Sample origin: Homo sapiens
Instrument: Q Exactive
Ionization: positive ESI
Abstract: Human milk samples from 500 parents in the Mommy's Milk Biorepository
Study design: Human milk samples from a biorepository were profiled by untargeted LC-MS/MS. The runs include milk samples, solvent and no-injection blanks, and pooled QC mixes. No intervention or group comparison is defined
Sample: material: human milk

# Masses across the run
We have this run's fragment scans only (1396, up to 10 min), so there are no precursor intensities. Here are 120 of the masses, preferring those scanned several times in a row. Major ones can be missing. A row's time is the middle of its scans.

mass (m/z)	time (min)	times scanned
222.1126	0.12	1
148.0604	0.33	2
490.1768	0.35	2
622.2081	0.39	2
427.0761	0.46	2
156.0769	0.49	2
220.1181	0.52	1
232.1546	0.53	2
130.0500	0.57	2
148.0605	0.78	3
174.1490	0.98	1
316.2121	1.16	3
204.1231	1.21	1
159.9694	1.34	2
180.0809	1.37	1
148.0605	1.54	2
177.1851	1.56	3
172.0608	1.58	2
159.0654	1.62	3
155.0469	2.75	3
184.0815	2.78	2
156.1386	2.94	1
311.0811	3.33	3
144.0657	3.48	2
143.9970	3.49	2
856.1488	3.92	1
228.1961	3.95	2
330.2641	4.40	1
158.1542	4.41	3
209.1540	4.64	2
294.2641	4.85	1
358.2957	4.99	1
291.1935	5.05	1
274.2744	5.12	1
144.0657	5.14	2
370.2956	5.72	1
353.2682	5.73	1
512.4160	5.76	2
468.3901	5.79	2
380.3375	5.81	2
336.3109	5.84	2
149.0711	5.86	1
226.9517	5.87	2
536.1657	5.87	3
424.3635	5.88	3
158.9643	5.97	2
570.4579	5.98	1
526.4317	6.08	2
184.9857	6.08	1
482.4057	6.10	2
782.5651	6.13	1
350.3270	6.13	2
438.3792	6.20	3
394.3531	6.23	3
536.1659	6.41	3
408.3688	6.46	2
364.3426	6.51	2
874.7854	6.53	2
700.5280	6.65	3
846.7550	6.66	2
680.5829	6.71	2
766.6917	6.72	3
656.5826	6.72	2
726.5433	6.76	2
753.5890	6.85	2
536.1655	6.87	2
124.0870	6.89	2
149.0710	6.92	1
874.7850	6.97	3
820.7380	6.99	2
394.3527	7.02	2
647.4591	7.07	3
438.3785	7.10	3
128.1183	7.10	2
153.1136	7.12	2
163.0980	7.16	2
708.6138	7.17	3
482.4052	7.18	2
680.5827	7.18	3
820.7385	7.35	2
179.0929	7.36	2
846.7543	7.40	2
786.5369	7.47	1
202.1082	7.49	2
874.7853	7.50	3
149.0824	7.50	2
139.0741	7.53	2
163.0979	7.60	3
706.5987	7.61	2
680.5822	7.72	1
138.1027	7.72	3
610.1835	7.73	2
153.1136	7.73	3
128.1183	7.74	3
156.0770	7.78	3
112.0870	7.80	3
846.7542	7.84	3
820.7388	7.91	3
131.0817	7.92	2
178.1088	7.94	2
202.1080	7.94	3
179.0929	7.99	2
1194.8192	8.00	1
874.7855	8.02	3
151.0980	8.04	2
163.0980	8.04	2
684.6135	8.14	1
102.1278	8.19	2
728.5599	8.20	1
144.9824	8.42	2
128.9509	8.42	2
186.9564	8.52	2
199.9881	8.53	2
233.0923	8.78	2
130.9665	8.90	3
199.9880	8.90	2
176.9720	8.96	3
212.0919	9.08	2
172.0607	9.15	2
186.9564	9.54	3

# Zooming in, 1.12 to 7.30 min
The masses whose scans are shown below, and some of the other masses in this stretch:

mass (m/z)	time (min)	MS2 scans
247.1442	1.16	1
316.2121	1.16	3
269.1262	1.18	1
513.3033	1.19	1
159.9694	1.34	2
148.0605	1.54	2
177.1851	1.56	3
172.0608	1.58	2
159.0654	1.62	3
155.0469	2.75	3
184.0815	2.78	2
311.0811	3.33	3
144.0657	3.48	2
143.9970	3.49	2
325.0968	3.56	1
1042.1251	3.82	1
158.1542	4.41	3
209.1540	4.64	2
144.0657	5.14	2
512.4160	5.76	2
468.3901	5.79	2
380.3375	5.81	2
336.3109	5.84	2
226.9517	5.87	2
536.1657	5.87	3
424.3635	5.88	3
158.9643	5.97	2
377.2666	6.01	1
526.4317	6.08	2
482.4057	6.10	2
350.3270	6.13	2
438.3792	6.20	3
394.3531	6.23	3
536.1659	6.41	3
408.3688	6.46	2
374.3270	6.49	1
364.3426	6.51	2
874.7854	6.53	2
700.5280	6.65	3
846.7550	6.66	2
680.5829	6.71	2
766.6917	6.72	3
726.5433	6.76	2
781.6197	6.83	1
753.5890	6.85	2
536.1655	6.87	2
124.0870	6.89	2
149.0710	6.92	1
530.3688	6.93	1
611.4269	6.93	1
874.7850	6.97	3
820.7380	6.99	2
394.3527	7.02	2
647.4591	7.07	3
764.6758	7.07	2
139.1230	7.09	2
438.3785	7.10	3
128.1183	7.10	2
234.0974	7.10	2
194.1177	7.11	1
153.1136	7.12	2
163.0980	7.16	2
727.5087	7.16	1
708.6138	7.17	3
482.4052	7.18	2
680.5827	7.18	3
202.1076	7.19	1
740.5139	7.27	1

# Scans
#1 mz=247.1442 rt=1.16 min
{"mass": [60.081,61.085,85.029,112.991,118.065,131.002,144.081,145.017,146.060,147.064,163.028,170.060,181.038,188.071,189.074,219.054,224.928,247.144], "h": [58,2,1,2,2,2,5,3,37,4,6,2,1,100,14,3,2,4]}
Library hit: Hypaphorine; C14H18N2O2; [M+H]+; C[N+](C)(C)C(Cc1c[nH]c2ccccc12)C(=O)[O-].
Assigned peaks: 60.081: C3H10N+ protonated trimethylamine; 118.065: C8H8N+; 144.081: C10H10N+; 146.060: C9H8NO+; 170.060: C11H8NO+; 188.071: C11H10NO2+ (C3H9N lost); 247.144: precursor

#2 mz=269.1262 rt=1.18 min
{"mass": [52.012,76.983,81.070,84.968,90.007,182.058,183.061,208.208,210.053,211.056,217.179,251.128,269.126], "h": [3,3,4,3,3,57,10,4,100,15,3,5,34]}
Elutes with scan 1, and together they fit one molecule, C14H18N2O2, as [M+H]+ there and [M+Na]+ here. So this ion is probably C14H18N2NaO2+.
Assigned peaks: 182.058: C10H9NNaO+ (C4H9NO lost); 210.053: C11H9NNaO2+ (C3H9N lost); 269.126: precursor

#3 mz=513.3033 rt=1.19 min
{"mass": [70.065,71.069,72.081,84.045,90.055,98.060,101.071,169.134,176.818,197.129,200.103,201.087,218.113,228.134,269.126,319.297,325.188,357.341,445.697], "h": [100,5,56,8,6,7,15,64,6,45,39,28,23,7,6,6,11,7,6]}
Likely formula C23H40N6O7 ([M+H]+, ion C23H41N6O7+). (p = 0.98).
Assigned peaks: 70.065: C4H8N+; 72.081: C4H10N+; 84.045: C4H6NO+; 90.055: C3H8NO2+; 98.060: C5H8NO+; 101.071: C4H9N2O+; 169.134: C9H17N2O+; 197.129: C10H17N2O2+; 200.103: C8H14N3O3+; 201.087: C8H13N2O4+; 218.113: C8H16N3O4+; 228.134: C10H18N3O3+; 325.188: C15H25N4O4+
Ranked candidates for C23H40N6O7 [M+H]+: 0.18 CC(NC(=O)C(CCC(N)=O)NC(=O)C(NC(=O)C1CCCN1C(=O)C(N)C(C)C)C(C)C)C(=O)O (in silico); 0.82 not listed

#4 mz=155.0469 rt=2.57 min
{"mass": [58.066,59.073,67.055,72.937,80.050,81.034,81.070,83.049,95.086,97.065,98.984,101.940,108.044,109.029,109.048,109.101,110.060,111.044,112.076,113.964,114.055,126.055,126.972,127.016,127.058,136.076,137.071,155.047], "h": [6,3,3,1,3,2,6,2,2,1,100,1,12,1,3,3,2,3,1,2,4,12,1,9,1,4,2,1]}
Ion formula C4H12O4P+; adduct and structure open. Possibly formed in the source. (p = 0.97).
Assigned peaks: 98.984: H4O4P+ (C4H8 lost); 127.016: C2H8O4P+ (C2H4 lost); 155.047: precursor

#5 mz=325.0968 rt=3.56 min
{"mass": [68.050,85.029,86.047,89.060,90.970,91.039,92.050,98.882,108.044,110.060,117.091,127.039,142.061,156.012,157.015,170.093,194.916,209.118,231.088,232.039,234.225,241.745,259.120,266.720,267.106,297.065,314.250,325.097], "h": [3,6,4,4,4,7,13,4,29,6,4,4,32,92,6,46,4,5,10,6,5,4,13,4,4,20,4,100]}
Level 3: related to the [M+H]+ ion of sulfacytine, CCn1ccc(NS(=O)(=O)c2ccc(N)cc2)nc1=O, with +CH2O (+30.0106 Da). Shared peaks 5, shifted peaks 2. Formula C13H16N4O4S, [M+H]+. The scaffold is a hypothesis.
Assigned peaks: 68.050: C4H6N+; 92.050: C6H6N+; 108.044: C6H6NO+; 110.060: C6H8NO+; 142.061: C5H8N3O2+; 156.012: C6H6NO2S+; 170.093: C7H12N3O2+; 325.097: precursor

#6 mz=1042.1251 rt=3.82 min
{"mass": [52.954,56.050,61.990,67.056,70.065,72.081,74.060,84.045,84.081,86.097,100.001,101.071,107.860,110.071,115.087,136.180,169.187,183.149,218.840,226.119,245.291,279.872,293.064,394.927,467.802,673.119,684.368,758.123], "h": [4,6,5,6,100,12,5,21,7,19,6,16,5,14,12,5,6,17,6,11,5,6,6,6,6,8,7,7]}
Fragments with one fitting formula: 115.087 C5H11N2O+, 110.071 C5H8N3+, 101.071 C4H9N2O+, 86.097 C5H12N+, 84.081 C5H10N+, 84.045 C4H6NO+, 74.060 C3H8NO+, 72.081 C4H10N+, 70.065 C4H8N+. No formula scored well. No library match.

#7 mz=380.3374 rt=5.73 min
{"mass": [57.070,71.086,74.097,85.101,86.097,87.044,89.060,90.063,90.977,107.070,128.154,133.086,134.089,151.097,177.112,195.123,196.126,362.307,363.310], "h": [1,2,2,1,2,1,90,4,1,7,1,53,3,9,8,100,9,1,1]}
Ion formula C20H46NO5+; adduct and structure open. (p = 0.99).
Assigned peaks: 107.070: C4H11O3+; 151.097: C6H15O4+; 195.123: C8H19O5+

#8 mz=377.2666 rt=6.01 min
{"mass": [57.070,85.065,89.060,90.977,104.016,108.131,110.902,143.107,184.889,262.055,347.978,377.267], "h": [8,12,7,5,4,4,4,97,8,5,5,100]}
[M+Na]+ of MG 18:2, C21H38O4. This ion alone may not settle the call. (p = 0.93).
Assigned peaks: 57.070: C4H9+; 85.065: C5H9O+; 143.107: C8H15O2+; 377.267: precursor

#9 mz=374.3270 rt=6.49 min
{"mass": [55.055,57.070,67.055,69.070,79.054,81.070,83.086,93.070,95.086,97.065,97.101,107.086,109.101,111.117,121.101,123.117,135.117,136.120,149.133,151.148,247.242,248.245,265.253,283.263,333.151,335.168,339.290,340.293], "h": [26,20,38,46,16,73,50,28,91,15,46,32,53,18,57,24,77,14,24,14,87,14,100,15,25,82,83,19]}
Ion formula C21H44NO4+; adduct and structure open. (p = 1.00). Likely class: Glycerolipids.
Assigned peaks: 55.055: C4H7+; 57.070: C4H9+; 67.055: C5H7+; 69.070: C5H9+; 79.054: C6H7+; 81.070: C6H9+; 83.086: C6H11+; 93.070: C7H9+; 95.086: C7H11+; 97.065: C6H9O+; 97.101: C7H13+; 107.086: C8H11+; 109.101: C8H13+; 111.117: C8H15+; 121.101: C9H13+; 123.117: C9H15+; 135.117: C10H15+; 149.133: C11H17+; 151.148: C11H19+; 247.242: C18H31+; 265.253: C18H33O+; 283.263: C18H35O2+ (C3H9NO2 lost); 339.290: C21H39O3+ (H2O + NH3 lost)

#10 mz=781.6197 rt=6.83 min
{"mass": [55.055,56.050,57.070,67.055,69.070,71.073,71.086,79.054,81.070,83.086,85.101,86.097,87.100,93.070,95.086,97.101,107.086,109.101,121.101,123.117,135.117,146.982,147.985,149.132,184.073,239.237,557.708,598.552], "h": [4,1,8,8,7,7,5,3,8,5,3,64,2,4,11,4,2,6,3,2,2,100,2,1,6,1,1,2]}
Fragments with one fitting formula: 109.101 C8H13+, 95.086 C7H11+, 86.097 C5H12N+, 81.070 C6H9+, 71.086 C5H11+, 69.070 C5H9+, 67.055 C5H7+, 57.070 C4H9+. No formula scored well. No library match.

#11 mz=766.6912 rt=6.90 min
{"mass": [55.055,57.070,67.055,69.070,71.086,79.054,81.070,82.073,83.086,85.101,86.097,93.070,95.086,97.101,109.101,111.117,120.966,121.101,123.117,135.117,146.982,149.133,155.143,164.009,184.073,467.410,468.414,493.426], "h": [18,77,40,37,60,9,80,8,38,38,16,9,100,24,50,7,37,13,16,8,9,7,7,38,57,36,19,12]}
Fragments with one fitting formula: 155.143 C10H19O+, 149.133 C11H17+, 135.117 C10H15+, 123.117 C9H15+, 121.101 C9H13+, 111.117 C8H15+, 109.101 C8H13+, 97.101 C7H13+, 95.086 C7H11+, 93.070 C7H9+, 86.097 C5H12N+, 85.101 C6H13+, 83.086 C6H11+, 81.070 C6H9+, 79.054 C6H7+, 71.086 C5H11+, 69.070 C5H9+, 67.055 C5H7+, 57.070 C4H9+. No formula scored well. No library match.

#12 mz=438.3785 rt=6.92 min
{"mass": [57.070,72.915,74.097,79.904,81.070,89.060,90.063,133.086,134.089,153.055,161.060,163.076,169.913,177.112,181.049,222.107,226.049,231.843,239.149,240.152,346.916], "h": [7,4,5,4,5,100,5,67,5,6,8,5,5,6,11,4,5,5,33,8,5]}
Likely formula C23H48O6 ([M+NH4]+, ion C23H52NO6+). (p = 0.80).
Assigned peaks: 57.070: C4H9+; 81.070: C6H9+; 239.149: C10H23O6+
Ranked candidates for C23H48O6 [M+NH4]+: 0.10 2-[2-[2-[2-(2-tridecoxyethoxy)ethoxy]ethoxy]ethoxy]ethanol, CCCCCCCCCCCCCOCCOCCOCCOCCOCCO; 0.07 CCCCCCCCCCCC(C)OCCOCCOCCOCCOCCO (in silico); 0.83 not listed

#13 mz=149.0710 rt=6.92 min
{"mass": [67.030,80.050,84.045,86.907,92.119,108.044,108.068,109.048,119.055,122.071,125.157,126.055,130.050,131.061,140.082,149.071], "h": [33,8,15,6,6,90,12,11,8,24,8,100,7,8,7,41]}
Ion formula C8H9N2O+; adduct and structure open. (p = 0.99).
Assigned peaks: 67.030: C3H3N2+ (C5H6O lost); 80.050: C5H6N+ (C3H3NO lost); 84.045: C4H6NO+ (C4H3N lost); 108.044: C6H6NO+ (C2H3N lost); 108.068: C6H8N2+•; 131.061: C8H7N2+ (H2O lost); 149.071: precursor

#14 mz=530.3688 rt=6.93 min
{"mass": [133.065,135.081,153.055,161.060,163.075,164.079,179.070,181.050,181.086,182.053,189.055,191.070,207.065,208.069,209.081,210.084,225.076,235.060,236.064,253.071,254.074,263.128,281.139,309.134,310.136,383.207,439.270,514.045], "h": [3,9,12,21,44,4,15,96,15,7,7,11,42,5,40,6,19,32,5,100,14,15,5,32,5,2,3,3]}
Likely formula C28H48O8 ([M+NH4]+, ion C28H52NO8+). (p = 0.87).
Assigned peaks: 135.081: C9H11O+; 153.055: C8H9O3+; 161.060: C10H9O2+; 163.075: C10H11O2+; 179.070: C10H11O3+; 181.050: C9H9O4+; 181.086: C10H13O3+; 189.055: C11H9O3+; 191.070: C11H11O3+; 207.065: C11H11O4+; 209.081: C11H13O4+; 225.076: C11H13O5+; 235.060: C12H11O5+; 253.071: C12H13O6+; 263.128: C15H19O4+; 281.139: C15H21O5+

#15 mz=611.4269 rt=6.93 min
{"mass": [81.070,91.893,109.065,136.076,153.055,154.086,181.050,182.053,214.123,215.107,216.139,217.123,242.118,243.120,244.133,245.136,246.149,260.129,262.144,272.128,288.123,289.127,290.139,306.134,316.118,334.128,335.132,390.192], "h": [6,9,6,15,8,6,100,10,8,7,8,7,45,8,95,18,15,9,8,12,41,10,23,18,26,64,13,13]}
Fragments with one fitting formula: 154.086 C8H12NO2+, 153.055 C8H9O3+, 136.076 C8H10NO+, 109.065 C7H9O+, 81.070 C6H9+. No formula scored well. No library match.

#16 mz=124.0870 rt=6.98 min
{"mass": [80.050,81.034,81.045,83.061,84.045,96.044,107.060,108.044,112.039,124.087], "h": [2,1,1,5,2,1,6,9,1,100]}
Ion formula C6H10N3+; adduct and structure open. (p = 1.00).
Assigned peaks: 80.050: C5H6N+ (CH4N2 lost); 81.045: C4H5N2+ (C2H5N lost); 83.061: C4H7N2+ (C2H3N lost); 107.060: C6H7N2+ (NH3 lost); 124.087: precursor

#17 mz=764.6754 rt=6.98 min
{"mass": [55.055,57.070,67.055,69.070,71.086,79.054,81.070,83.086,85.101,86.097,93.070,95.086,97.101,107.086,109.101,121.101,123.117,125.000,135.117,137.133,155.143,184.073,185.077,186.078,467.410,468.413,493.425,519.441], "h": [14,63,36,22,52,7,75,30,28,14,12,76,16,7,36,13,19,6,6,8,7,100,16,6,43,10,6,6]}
Fragments with one fitting formula: 155.143 C10H19O+, 137.133 C10H17+, 135.117 C10H15+, 123.117 C9H15+, 121.101 C9H13+, 109.101 C8H13+, 107.086 C8H11+, 97.101 C7H13+, 95.086 C7H11+, 93.070 C7H9+, 86.097 C5H12N+, 85.101 C6H13+, 83.086 C6H11+, 81.070 C6H9+, 79.054 C6H7+, 71.086 C5H11+, 69.070 C5H9+, 67.055 C5H7+. No formula scored well. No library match.

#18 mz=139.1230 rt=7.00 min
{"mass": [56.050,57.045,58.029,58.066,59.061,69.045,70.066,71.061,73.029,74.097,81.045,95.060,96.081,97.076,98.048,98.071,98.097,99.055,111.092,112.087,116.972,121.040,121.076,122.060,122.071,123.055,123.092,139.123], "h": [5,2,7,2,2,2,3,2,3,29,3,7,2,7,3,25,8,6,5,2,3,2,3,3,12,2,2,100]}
Best ion formula, uncertain: C8H15N2+. A better scan would help confirm this. (p = 0.86).
Assigned peaks: 56.050: C3H6N+ (C5H9N lost); 57.045: C2H5N2+ (C6H10 lost); 58.066: C3H8N+ (C5H7N lost); 59.061: C2H7N2+ (C6H8 lost); 69.045: C3H5N2+ (C5H10 lost); 70.066: C4H8N+ (C4H7N lost); 71.061: C3H7N2+ (C5H8 lost); 74.097: C4H12N+ (C4H3N lost); 81.045: C4H5N2+ (C4H10 lost); 95.060: C5H7N2+ (C3H8 lost); 96.081: C6H10N+ (C2H5N lost); 97.076: C5H9N2+ (C3H6 lost); 98.097: C6H12N+ (C2H3N lost); 111.092: C6H11N2+ (C2H4 lost); 123.092: C7H11N2+ (CH4 lost); 139.123: precursor

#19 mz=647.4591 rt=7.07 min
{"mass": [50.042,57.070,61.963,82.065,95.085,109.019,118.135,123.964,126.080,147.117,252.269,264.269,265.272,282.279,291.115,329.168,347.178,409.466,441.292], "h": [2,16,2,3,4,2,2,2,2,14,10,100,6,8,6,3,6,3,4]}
Ion formula C42H64O3P+; adduct and structure open. A better scan would help confirm this. Much of the strong signal is not assigned to this ion.

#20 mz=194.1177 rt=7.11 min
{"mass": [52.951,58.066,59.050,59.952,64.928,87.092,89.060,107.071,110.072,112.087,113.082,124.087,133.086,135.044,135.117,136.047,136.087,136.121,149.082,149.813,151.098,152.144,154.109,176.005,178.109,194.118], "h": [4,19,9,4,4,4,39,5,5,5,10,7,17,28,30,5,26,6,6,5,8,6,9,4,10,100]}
Ion formula C11H16NO2+; adduct and structure open. A better scan would help confirm this.

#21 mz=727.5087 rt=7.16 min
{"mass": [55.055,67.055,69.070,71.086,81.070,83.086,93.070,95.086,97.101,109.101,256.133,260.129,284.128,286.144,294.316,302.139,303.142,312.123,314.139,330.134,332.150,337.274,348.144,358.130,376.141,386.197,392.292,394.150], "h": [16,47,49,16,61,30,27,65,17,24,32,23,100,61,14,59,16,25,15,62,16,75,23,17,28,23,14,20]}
Fragments with one fitting formula: 109.101 C8H13+, 97.101 C7H13+, 95.086 C7H11+, 93.070 C7H9+, 83.086 C6H11+, 81.070 C6H9+, 71.086 C5H11+, 69.070 C5H9+, 67.055 C5H7+. Candidate ion formulas, none certain: C37H72N2NaO10+ 0.24. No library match.

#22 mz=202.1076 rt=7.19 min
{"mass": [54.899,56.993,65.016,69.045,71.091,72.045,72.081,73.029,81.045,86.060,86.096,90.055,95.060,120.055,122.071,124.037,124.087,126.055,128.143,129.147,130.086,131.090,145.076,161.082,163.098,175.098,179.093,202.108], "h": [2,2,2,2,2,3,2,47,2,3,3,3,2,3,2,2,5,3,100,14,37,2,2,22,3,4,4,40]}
Ion formula C9H16NO4+; adduct and structure open.

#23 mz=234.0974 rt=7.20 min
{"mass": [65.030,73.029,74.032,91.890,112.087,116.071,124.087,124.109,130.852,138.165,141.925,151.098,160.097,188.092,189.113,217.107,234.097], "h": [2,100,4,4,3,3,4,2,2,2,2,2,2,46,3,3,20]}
Likely formula C9H15NO6 ([M+H]+, ion C9H16NO6+). (p = 0.81). Likely class: Carboxylic acids and derivatives. A better scan would help confirm this.
Assigned peaks: 73.029: C3H5O2+; 188.092: C8H14NO4+ (CH2O2 lost); 234.097: precursor
Ranked candidates for C9H15NO6 [M+H]+: 0.41 2-[bis(2-formyloxyethyl)amino]ethyl formate, O=COCCN(CCOC=O)CCOC=O; 0.04 3-[bis(2-formyloxyethyl)amino]propanoic acid, O=COCCN(CCOC=O)CCC(=O)O; 0.55 not listed

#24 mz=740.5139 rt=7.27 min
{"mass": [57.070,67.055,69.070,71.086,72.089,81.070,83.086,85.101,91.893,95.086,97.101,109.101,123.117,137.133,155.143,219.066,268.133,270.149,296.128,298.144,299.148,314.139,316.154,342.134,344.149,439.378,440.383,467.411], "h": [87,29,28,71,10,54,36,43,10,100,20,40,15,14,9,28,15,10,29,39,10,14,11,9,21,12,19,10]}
Fragments with one fitting formula: 155.143 C10H19O+, 137.133 C10H17+, 123.117 C9H15+, 109.101 C8H13+, 97.101 C7H13+, 95.086 C7H11+, 85.101 C6H13+, 83.086 C6H11+, 81.070 C6H9+, 71.086 C5H11+, 69.070 C5H9+, 67.055 C5H7+. No formula scored well. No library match.

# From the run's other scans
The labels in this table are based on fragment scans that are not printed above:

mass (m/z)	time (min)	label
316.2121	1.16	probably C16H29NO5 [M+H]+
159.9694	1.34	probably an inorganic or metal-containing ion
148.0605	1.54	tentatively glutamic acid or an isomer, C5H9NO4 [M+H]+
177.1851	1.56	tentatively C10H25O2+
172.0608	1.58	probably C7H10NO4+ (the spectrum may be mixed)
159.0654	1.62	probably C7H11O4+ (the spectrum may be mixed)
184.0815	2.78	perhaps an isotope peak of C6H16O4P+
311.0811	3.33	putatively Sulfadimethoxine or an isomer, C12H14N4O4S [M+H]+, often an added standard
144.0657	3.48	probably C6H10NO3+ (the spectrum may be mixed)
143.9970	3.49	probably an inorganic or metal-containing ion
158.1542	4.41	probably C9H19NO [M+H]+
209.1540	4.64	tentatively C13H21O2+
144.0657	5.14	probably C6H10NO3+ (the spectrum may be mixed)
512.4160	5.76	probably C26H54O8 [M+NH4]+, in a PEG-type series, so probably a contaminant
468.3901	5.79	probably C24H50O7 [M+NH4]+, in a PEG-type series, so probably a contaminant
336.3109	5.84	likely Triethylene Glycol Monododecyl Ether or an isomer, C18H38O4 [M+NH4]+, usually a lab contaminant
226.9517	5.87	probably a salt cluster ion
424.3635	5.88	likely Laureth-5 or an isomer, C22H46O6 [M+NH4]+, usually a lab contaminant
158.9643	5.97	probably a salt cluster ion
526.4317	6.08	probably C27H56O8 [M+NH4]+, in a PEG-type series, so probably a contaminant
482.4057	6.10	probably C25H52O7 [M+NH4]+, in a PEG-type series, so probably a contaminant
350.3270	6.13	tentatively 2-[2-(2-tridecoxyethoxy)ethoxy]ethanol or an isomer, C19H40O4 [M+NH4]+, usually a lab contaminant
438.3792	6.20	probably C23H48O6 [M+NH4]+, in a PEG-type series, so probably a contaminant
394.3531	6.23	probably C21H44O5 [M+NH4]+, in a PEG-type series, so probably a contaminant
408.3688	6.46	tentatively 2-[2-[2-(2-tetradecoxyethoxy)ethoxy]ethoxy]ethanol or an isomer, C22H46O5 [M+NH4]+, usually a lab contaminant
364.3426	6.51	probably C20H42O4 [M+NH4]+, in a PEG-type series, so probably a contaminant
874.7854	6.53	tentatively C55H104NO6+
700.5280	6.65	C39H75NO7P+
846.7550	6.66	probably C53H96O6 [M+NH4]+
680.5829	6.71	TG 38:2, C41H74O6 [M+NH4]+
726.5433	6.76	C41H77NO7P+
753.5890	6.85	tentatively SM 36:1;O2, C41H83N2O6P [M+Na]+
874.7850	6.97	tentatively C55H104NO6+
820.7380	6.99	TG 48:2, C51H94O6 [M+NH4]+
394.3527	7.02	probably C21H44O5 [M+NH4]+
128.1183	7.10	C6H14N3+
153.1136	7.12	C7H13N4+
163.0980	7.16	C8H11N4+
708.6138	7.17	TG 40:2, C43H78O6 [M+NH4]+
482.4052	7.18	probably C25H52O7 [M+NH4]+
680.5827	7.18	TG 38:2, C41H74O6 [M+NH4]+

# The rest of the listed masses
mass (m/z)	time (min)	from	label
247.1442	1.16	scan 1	putatively Hypaphorine, C14H18N2O2 [M+H]+
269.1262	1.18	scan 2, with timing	probably [M+Na]+ of the molecule that gives 247.1442 (putatively Hypaphorine)
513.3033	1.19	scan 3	probably C23H40N6O7 [M+H]+
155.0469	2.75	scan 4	probably C4H12O4P+
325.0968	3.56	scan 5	probably C13H16N4O4S [M+H]+
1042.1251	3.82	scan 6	unknown
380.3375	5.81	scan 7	C20H46NO5+, in a PEG-type series, so probably a contaminant
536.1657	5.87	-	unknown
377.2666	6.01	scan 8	likely MG 18:2, C21H38O4 [M+Na]+
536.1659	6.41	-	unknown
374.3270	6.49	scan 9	C21H44NO4+
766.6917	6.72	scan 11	unknown
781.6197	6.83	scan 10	unknown
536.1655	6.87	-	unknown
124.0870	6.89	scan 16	C6H10N3+
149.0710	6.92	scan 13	C8H9N2O+
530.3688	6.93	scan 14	probably C28H48O8 [M+NH4]+
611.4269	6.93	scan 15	unknown
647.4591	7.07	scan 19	probably C42H64O3P+ (the spectrum may be mixed)
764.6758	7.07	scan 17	unknown
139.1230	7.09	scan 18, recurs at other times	tentatively C8H15N2+ (perhaps background, or a peak's tail)
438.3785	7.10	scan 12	probably C23H48O6 [M+NH4]+
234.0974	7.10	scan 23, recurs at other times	probably C9H15NO6 [M+H]+ (perhaps background, or a peak's tail)
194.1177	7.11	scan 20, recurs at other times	probably C11H16NO2+ (perhaps background, or a peak's tail)
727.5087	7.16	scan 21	unknown
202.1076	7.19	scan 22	probably C9H16NO4+
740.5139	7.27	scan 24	unknown

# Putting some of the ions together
- At 1.16 min, 2 masses probably come from one molecule, putatively Hypaphorine (C14H18N2O2): 247.1442 [M+H]+ and 269.1262 [M+Na]+.